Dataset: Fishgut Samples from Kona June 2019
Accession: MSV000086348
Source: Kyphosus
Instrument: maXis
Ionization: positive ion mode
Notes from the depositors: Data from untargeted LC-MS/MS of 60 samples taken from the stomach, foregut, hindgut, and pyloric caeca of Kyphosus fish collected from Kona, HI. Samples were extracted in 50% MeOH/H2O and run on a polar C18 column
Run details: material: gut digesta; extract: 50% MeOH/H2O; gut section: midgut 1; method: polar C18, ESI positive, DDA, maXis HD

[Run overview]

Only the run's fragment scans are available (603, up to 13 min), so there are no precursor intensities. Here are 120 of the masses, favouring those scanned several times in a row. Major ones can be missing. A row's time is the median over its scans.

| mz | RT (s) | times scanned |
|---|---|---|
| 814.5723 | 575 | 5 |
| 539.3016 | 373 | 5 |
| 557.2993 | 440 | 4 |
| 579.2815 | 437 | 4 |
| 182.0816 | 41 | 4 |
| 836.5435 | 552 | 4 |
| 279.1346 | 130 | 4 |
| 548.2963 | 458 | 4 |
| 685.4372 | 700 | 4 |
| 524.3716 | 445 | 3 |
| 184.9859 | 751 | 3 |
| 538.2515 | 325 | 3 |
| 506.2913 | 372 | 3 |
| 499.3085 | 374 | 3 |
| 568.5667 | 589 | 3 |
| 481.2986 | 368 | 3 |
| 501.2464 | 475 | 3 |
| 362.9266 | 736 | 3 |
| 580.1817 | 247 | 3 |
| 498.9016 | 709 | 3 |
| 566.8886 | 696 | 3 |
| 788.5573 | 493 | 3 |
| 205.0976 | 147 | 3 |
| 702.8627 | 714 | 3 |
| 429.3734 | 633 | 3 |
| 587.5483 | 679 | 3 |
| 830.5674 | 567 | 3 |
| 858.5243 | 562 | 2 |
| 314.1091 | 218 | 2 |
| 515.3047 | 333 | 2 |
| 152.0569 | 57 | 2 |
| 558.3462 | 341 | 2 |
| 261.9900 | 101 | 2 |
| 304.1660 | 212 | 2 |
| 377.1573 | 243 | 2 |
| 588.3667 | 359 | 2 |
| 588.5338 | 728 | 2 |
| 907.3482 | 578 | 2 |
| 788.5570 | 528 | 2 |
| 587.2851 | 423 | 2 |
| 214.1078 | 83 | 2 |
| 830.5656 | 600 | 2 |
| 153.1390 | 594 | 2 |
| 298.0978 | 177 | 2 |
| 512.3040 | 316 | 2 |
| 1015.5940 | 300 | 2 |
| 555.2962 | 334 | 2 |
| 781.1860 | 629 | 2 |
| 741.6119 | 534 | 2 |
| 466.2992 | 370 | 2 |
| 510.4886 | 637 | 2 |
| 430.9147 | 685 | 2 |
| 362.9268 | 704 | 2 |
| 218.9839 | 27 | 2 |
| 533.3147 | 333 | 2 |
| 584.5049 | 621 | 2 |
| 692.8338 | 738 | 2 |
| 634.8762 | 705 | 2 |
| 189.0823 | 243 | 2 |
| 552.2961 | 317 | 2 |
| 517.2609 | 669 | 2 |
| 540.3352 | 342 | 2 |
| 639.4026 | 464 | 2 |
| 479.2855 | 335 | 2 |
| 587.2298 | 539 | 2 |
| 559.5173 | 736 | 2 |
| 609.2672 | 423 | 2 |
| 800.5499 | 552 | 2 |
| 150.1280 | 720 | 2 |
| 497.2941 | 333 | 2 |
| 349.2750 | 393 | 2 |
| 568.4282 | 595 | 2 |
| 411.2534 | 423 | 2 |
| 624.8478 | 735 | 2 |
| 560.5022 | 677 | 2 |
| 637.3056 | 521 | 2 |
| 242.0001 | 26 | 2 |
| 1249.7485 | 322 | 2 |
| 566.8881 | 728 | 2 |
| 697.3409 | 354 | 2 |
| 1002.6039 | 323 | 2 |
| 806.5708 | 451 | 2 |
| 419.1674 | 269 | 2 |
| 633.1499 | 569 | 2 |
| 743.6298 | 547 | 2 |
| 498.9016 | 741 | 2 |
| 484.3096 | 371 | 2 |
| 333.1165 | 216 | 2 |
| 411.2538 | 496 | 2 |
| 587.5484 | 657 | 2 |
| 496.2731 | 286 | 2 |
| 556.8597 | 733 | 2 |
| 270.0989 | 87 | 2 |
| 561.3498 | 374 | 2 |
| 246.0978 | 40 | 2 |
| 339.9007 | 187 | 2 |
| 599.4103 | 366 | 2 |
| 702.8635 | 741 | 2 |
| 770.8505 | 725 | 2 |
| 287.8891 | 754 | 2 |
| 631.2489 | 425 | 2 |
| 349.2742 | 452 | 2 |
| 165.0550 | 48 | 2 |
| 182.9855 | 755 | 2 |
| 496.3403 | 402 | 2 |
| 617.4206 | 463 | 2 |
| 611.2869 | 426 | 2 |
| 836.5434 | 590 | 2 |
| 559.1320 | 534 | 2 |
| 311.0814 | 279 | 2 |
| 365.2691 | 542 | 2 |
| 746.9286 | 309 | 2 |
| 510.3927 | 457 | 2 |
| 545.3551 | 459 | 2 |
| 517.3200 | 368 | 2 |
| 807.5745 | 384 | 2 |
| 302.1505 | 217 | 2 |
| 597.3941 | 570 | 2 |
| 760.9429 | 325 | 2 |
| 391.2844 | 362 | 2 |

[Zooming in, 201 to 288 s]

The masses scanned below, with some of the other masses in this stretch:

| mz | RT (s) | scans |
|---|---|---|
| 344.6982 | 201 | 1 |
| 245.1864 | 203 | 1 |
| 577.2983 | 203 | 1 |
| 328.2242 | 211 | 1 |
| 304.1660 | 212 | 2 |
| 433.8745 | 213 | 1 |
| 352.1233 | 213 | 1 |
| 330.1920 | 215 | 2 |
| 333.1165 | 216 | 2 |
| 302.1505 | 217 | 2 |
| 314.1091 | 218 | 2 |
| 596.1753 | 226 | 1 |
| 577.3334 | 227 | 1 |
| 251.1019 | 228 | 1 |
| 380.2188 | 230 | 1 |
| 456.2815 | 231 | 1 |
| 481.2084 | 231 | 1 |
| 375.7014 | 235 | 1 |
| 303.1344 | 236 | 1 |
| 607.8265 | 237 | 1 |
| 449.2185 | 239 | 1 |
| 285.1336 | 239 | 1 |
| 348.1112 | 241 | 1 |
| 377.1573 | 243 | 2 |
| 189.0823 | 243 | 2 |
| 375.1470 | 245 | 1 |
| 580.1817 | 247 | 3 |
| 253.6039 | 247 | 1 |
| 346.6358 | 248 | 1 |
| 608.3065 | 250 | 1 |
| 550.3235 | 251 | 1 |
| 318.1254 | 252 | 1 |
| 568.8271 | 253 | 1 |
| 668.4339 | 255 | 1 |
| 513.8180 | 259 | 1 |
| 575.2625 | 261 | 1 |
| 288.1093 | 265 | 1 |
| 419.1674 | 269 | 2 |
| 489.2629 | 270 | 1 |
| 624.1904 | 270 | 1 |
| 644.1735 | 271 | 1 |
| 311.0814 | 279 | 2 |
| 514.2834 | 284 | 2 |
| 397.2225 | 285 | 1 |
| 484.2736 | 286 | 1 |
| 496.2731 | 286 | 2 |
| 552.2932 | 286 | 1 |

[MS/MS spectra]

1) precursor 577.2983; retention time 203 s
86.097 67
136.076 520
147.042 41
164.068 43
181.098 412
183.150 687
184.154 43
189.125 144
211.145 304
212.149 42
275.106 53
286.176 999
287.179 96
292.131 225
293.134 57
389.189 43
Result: Tentative composition C27H41N6O8+. (p = 0.54).
Fragment ions: m/z 86.097 C5H12N+; m/z 136.076 C8H10NO+; m/z 164.068 C4H10N3O4+; m/z 181.098 C9H13N2O2+; m/z 183.150 C10H19N2O+; m/z 189.125 C11H15N3+•; m/z 211.145 C11H19N2O2+; m/z 275.106 C19H15O2+; m/z 286.176 C13H24N3O4+; m/z 292.131 C14H18N3O4+; m/z 389.189 C24H25N2O3+

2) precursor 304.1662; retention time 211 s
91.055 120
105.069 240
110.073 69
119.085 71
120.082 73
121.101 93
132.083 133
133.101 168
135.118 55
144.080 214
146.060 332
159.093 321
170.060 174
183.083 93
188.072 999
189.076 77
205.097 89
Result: [M+H]+ of C16H21N3O3; a weak lead is Val-trp, CC(C)C(N)C(=O)NC(Cc1c[nH]c2ccccc12)C(=O)O or something close to it. (p = 0.60).
Fragment ions: m/z 91.055 C7H7+; m/z 119.085 C9H11+; m/z 120.082 C8H10N+; m/z 121.101 C9H13+; m/z 133.101 C10H13+; m/z 135.118 C10H15+; m/z 146.060 C9H8NO+; m/z 159.093 C10H11N2+; m/z 170.060 C11H8NO+; m/z 188.072 C11H10NO2+; m/z 205.097 C11H13N2O2+ (C5H9NO lost)

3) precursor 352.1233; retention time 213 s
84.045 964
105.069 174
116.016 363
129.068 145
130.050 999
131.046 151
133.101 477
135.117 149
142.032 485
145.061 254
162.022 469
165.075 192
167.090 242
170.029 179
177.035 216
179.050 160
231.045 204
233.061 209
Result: Low-mass fragments fit 145.061 C5H9N2O3+, 135.117 C10H15+, 133.101 C10H13+, 130.050 C5H8NO3+, 105.069 C8H9+, 84.045 C4H6NO+. Often a marker: 84.045 (glutamate or glutamine fragment); isomers are possible.

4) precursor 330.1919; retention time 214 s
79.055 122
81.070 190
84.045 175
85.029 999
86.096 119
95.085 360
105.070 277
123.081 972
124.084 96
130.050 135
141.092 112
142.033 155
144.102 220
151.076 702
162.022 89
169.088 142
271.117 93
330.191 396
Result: Fragments are those of a acylcarnitine. Mass fits CAR 9:2;O2, C16H27NO6, as [M+H]+.
Fragment ions: m/z 81.070 C6H9+; m/z 84.045 C4H6NO+; m/z 85.029 C4H5O2+; m/z 86.096 C5H12N+; m/z 95.085 C7H11+; m/z 105.070 C8H9+; m/z 123.081 C8H11O+; m/z 130.050 C5H8NO3+; m/z 141.092 C8H13O2+; m/z 144.102 C7H14NO2+; m/z 151.076 C9H11O2+; m/z 169.088 C12H11N+•; m/z 271.117 C13H19O6+ (C3H9N lost); m/z 330.191 C16H28NO6+ (precursor)

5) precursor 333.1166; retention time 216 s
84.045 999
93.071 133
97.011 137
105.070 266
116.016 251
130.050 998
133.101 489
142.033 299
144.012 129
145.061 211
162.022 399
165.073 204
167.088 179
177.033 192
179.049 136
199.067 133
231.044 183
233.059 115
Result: Low-mass fragments fit 145.061 C5H9N2O3+, 133.101 C10H13+, 130.050 C5H8NO3+, 105.070 C8H9+, 93.071 C7H9+, 84.045 C4H6NO+. Often a marker: 84.045 (glutamate or glutamine fragment); isomers are possible.

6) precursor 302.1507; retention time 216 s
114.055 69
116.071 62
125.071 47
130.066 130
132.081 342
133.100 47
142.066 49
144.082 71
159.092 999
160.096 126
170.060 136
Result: [M+H]+ of C16H19N3O3; probably trp-pro, NC(Cc1c[nH]c2ccccc12)C(=O)N1CCCC1C(=O)O or a near isomer. (p = 0.85). Likely class: Carboxylic acids and derivatives.
Fragment ions: m/z 114.055 C5H8NO2+; m/z 116.071 C5H10NO2+; m/z 125.071 C6H9N2O+; m/z 130.066 C9H8N+; m/z 132.081 C9H10N+; m/z 142.066 C10H8N+; m/z 144.082 C10H10N+; m/z 159.092 C10H11N2+; m/z 170.060 C11H8NO+

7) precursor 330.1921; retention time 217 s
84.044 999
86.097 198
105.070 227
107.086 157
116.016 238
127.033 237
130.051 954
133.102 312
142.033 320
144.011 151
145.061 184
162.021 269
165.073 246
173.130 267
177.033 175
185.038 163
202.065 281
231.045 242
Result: C16H28NO6+; most likely C16H27NO6 as [M+H]+. No structure assigned.

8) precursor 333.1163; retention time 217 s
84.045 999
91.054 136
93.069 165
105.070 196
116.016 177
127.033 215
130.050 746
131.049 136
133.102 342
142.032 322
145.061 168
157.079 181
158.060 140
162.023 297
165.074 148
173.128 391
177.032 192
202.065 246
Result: Low-mass fragments fit 133.102 C10H13+, 130.050 C5H8NO3+, 105.070 C8H9+, 93.069 C7H9+, 91.054 C7H7+, 84.045 C4H6NO+. Often a marker: 84.045 (glutamate or glutamine fragment); isomers are possible.

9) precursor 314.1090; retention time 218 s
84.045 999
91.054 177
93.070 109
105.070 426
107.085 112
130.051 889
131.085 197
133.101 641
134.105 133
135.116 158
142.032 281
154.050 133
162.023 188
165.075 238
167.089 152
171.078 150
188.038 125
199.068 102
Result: Low-mass fragments fit 135.116 C10H15+, 131.085 C10H11+, 130.051 C5H8NO3+, 107.085 C8H11+, 105.070 C8H9+, 93.070 C7H9+, 91.054 C7H7+, 84.045 C4H6NO+. Often a marker: 91.054 (benzyl or tropylium), 84.045 (glutamate or glutamine fragment); isomers are possible.

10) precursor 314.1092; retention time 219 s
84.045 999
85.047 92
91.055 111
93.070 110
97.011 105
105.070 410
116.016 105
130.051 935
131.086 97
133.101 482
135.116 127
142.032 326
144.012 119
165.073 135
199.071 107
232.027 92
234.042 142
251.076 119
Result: Low-mass fragments fit 130.051 C5H8NO3+, 105.070 C8H9+, 93.070 C7H9+, 91.055 C7H7+, 84.045 C4H6NO+. Often a marker: 84.045 (glutamate or glutamine fragment); isomers are possible.

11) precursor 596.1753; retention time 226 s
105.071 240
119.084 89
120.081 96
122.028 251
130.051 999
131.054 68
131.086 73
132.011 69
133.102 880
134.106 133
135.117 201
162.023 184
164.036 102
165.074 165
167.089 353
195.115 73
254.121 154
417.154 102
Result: Low-mass fragments fit 135.117 C10H15+, 133.102 C10H13+, 131.086 C10H11+, 130.051 C5H8NO3+, 120.081 C8H10N+.

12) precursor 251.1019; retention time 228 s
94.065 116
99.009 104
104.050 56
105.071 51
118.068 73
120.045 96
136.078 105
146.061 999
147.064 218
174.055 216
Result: Tentatively 2-acetamido-4-(2-aminophenyl)-4-oxobutanoic acid, CC(=O)NC(CC(=O)c1ccccc1N)C(=O)O (C12H14N2O4, [M+H]+). (p = 0.63). Likely class: Organooxygen compounds.
Fragment ions: m/z 94.065 C6H8N+; m/z 104.050 C7H6N+; m/z 105.071 C8H9+; m/z 120.045 C7H6NO+; m/z 146.061 C9H8NO+; m/z 174.055 C10H8NO2+ (C2H7NO2 lost)
Ranked candidates for C12H14N2O4 [M+H]+: 2-acetamido-4-(2-aminophenyl)-4-oxobutanoic acid, CC(=O)NC(CC(=O)c1ccccc1N)C(=O)O: 63%; not listed: 37%

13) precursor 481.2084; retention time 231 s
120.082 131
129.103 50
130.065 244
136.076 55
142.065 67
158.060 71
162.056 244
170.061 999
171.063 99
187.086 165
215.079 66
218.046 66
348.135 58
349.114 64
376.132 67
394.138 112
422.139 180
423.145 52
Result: Low-mass fragments fit 142.065 C10H8N+, 130.065 C9H8N+, 129.103 C6H13N2O+, 120.082 C8H10N+. Often a marker: 130.065 (indole methylene); isomers are possible.

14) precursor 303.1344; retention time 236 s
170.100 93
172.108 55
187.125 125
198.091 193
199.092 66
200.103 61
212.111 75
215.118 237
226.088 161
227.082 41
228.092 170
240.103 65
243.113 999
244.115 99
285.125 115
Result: Tentative composition C16H19N2O4+. (p = 0.70).
Fragment ions: m/z 198.091 C13H12NO+; m/z 215.118 C13H15N2O+ (C3H4O3 lost); m/z 227.082 C13H11N2O2+ (C3H8O2 lost); m/z 240.103 C15H14NO2+ (CH5NO2 lost); m/z 243.113 C14H15N2O2+ (C2H4O2 lost); m/z 285.125 C16H17N2O3+ (H2O lost)
Ranked candidates for C16H18N2O4 [M+H]+: C=CC1=C(C)C(=O)NC1=CC1=C(C)C(CCC(=O)O)C(=O)N1: 6%; C=CC1=C(C)C(=CC2=C(C)C(CCC(=O)O)C(=O)N2)NC1=O: 5%; not listed: 89%

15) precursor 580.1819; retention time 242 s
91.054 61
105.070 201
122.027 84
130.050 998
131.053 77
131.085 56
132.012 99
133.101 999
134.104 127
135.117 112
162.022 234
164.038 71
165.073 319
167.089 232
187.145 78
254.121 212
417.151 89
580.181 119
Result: Low-mass fragments fit 135.117 C10H15+, 133.101 C10H13+, 131.085 C10H11+, 130.050 C5H8NO3+, 105.070 C8H9+, 91.054 C7H7+.

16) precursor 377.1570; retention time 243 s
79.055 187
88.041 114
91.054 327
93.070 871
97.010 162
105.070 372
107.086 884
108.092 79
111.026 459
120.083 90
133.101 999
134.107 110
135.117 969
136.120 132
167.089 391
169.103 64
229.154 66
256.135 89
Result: Low-mass fragments fit 135.117 C10H15+, 133.101 C10H13+, 107.086 C8H11+, 105.070 C8H9+, 93.070 C7H9+, 91.054 C7H7+, 79.055 C6H7+. Often a marker: 91.054 (benzyl or tropylium); isomers are possible.

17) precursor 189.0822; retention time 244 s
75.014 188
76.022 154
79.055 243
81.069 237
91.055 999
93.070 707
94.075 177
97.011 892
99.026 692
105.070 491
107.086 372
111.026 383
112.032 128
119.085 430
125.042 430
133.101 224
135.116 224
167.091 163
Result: No annotation.

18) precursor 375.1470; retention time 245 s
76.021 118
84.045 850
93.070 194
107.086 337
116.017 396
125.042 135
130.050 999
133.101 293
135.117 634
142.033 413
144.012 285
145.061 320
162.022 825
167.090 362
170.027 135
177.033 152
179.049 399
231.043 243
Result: Low-mass fragments fit 145.061 C5H9N2O3+, 135.117 C10H15+, 133.101 C10H13+, 130.050 C5H8NO3+, 107.086 C8H11+, 93.070 C7H9+, 84.045 C4H6NO+. Often a marker: 84.045 (glutamate or glutamine fragment); isomers are possible.

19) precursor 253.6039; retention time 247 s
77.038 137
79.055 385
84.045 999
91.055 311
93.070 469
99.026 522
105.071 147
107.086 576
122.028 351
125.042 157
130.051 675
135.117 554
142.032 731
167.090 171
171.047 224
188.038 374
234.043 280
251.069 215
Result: Not annotated.

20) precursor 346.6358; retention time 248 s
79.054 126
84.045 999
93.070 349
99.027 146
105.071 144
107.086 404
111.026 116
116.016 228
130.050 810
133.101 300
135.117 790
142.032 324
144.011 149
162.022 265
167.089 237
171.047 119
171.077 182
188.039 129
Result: Low-mass fragments fit 135.117 C10H15+, 133.101 C10H13+, 130.050 C5H8NO3+, 107.086 C8H11+, 105.071 C8H9+, 93.070 C7H9+, 84.045 C4H6NO+, 79.054 C6H7+. Often a marker: 84.045 (glutamate or glutamine fragment); isomers are possible.

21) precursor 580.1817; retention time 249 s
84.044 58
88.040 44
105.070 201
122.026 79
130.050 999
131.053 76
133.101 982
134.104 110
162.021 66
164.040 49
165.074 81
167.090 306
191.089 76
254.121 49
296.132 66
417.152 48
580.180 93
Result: Low-mass fragments fit 133.101 C10H13+, 130.050 C5H8NO3+, 105.070 C8H9+, 84.044 C4H6NO+.

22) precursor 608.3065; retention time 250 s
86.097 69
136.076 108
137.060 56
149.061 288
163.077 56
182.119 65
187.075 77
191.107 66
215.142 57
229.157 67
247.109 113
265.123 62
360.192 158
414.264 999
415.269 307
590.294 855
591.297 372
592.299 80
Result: Precursor loses H2O to 590.294. Low-mass fragments fit 136.076 C8H10NO+, 86.097 C5H12N+.

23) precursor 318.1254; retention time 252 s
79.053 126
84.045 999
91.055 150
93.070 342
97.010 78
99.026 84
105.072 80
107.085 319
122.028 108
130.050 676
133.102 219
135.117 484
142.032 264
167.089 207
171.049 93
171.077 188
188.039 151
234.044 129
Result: Formula candidates: C16H17FN3O3+ 0.56. The first would be C16H16FN3O3 as [M+H]+. Under C16H17FN3O3+: assigned product ions: 171.077 C7H11N2O3+, 135.117 C10H15+, 130.050 C5H8NO3+, 107.085 C8H11+, 105.072 C5H10FO+, 93.070 C7H9+, 84.045 C4H6NO+.

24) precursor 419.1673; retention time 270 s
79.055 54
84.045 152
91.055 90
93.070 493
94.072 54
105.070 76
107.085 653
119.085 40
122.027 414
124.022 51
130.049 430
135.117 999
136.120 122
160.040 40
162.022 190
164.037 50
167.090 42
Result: Low-mass fragments fit 135.117 C10H15+, 130.049 C5H8NO3+, 107.085 C8H11+, 105.070 C8H9+, 93.070 C7H9+, 91.055 C7H7+, 84.045 C4H6NO+, 79.055 C6H7+. Often a marker: 84.045 (glutamate or glutamine fragment); isomers are possible.

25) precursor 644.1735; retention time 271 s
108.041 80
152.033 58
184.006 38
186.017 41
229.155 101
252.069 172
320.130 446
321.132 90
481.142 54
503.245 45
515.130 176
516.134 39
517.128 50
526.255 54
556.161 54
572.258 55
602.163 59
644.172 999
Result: Precursor loses C2H2O to 602.163, C5H7NO3 to 515.130. Formula candidates: C29H30N3O14+ 0.12.

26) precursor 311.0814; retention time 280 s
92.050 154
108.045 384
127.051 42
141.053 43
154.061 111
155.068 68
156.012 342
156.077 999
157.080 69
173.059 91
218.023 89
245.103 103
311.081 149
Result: [M+H]+ of C12H14N4O4S, probably Sulfadimethoxine, COc1cc(NS(=O)(=O)c2ccc(N)cc2)nc(OC)n1. (p = 0.79).
Fragment ions: m/z 92.050 C6H6N+; m/z 108.045 C6H6NO+; m/z 127.051 C5H7N2O2+; m/z 154.061 C6H8N3O2+; m/z 156.012 C6H6NO2S+; m/z 156.077 C6H10N3O2+; m/z 218.023 C6H8N3O4S+ (C6H7N lost); m/z 245.103 C12H13N4O2+ (H2O2S lost); m/z 311.081 C12H15N4O4S+ (precursor)
Ranked candidates for C12H14N4O4S [M+H]+: Sulfadimethoxine, COc1cc(NS(=O)(=O)c2ccc(N)cc2)nc(OC)n1: 79%; sulphamoprine, COc1cc(OC)nc(NS(=O)(=O)c2ccc(N)cc2)n1: 9%; Sulfadoxine, COc1ncnc(NS(=O)(=O)c2ccc(N)cc2)c1OC: 5%; not listed: 7%

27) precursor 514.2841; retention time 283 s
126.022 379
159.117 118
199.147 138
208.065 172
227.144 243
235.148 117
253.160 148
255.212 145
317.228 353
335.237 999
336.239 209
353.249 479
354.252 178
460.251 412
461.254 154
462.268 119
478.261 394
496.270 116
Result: Tentatively 7-oxo-taurodeoxycholate, CC(CCC(=O)NCCS(=O)(=O)O)C1CCC2C3C(=O)CC4CC(O)CCC4(C)C3CC(O)C12C (C26H43NO7S, [M+H]+). (p = 0.69).
Fragment ions: m/z 126.022 C2H8NO3S+; m/z 159.117 C12H15+; m/z 199.147 C15H19+; m/z 208.065 C7H14NO4S+; m/z 227.144 C16H19O+; m/z 235.148 C18H19+; m/z 253.160 C18H21O+; m/z 255.212 C19H27+; m/z 317.228 C24H29+; m/z 335.237 C24H31O+; m/z 353.249 C24H33O2+; m/z 460.251 C26H38NO4S+ (3 H2O lost); m/z 478.261 C26H40NO5S+ (2 H2O lost)
Ranked candidates for C26H43NO7S [M+H]+: 7-oxo-taurodeoxycholate, CC(CCC(=O)NCCS(=O)(=O)O)C1CCC2C3C(=O)CC4CC(O)CCC4(C)C3CC(O)C12C: 69%; not listed: 31%

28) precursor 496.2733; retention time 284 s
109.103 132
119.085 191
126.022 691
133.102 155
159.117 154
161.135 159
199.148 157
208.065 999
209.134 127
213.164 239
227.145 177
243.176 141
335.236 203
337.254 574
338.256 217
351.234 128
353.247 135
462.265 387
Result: C26H42NO6S+; most likely C26H43NO7S as [M+H-H2O]+. No structure assigned. (p = 0.76).
Fragment ions: m/z 119.085 C9H11+; m/z 126.022 C2H8NO3S+; m/z 133.102 C10H13+; m/z 159.117 C12H15+; m/z 199.148 C15H19+; m/z 208.065 C7H14NO4S+; m/z 209.134 C16H17+; m/z 213.164 C16H21+; m/z 227.145 C16H19O+; m/z 243.176 C17H23O+; m/z 335.236 C24H31O+; m/z 337.254 C24H33O+; m/z 353.247 C24H33O2+
Ranked candidates: CC(CCC(=O)NCCS(=O)(=O)O)C1CCC2C3=CCC4CC(O)CCC4(C)C3=CC(O)C21C as [M+H]+ (in silico): 10%; CC(CCC(=O)NCCS(=O)(=O)O)C1CCC2C3C(O)CC4CC(=O)CCC4(C)C3CC(O)C12C as [M+H-H2O]+: 9%; not listed: 81%

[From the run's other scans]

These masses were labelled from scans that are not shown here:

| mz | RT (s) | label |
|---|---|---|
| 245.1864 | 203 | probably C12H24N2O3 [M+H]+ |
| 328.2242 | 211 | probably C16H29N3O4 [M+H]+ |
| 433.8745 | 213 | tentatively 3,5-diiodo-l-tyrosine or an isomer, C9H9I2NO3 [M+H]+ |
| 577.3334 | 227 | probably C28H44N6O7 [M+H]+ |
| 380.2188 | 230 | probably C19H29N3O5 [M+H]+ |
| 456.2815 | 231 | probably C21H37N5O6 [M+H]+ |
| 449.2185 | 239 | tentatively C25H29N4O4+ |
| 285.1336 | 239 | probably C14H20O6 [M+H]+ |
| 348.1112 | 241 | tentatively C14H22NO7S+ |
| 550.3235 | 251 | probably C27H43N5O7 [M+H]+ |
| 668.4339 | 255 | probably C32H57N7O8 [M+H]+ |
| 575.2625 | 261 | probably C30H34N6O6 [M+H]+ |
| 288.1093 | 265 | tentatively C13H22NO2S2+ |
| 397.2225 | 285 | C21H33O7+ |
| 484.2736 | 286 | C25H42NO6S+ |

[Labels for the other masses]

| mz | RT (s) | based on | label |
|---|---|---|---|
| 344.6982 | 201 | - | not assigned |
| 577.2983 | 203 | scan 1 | tentatively C27H41N6O8+ |
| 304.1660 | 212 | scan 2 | tentatively Val-trp or an isomer, C16H21N3O3 [M+H]+ |
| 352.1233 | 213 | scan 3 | not assigned |
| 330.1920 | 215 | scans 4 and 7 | CAR 9:2;O2, C16H27NO6 [M+H]+ |
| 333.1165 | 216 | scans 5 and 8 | not assigned |
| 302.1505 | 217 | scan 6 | likely trp-pro or an isomer, C16H19N3O3 [M+H]+ |
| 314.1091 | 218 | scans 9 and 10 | not assigned |
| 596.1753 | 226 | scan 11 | not assigned |
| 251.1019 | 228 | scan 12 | tentatively 2-acetamido-4-(2-aminophenyl)-4-oxobutanoic acid, C12H14N2O4 [M+H]+ |
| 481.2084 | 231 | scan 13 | not assigned |
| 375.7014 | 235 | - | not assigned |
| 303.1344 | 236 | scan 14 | tentatively C16H19N2O4+ |
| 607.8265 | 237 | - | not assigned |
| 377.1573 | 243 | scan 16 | not assigned |
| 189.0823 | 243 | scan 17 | not assigned |
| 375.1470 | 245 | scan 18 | not assigned |
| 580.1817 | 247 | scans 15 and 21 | not assigned |
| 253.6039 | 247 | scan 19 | not assigned |
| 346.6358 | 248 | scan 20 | not assigned |
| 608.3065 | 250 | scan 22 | not assigned |
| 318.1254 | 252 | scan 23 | not assigned |
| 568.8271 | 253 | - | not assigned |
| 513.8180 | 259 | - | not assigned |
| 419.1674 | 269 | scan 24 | not assigned |
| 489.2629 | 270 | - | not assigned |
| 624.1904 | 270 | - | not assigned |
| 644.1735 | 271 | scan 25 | not assigned |
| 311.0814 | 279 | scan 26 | likely Sulfadimethoxine, C12H14N4O4S [M+H]+, often an added standard |
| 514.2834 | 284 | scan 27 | tentatively 7-oxo-taurodeoxycholate, C26H43NO7S [M+H]+ |
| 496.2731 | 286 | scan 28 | probably C26H43NO7S [M+H-H2O]+ |
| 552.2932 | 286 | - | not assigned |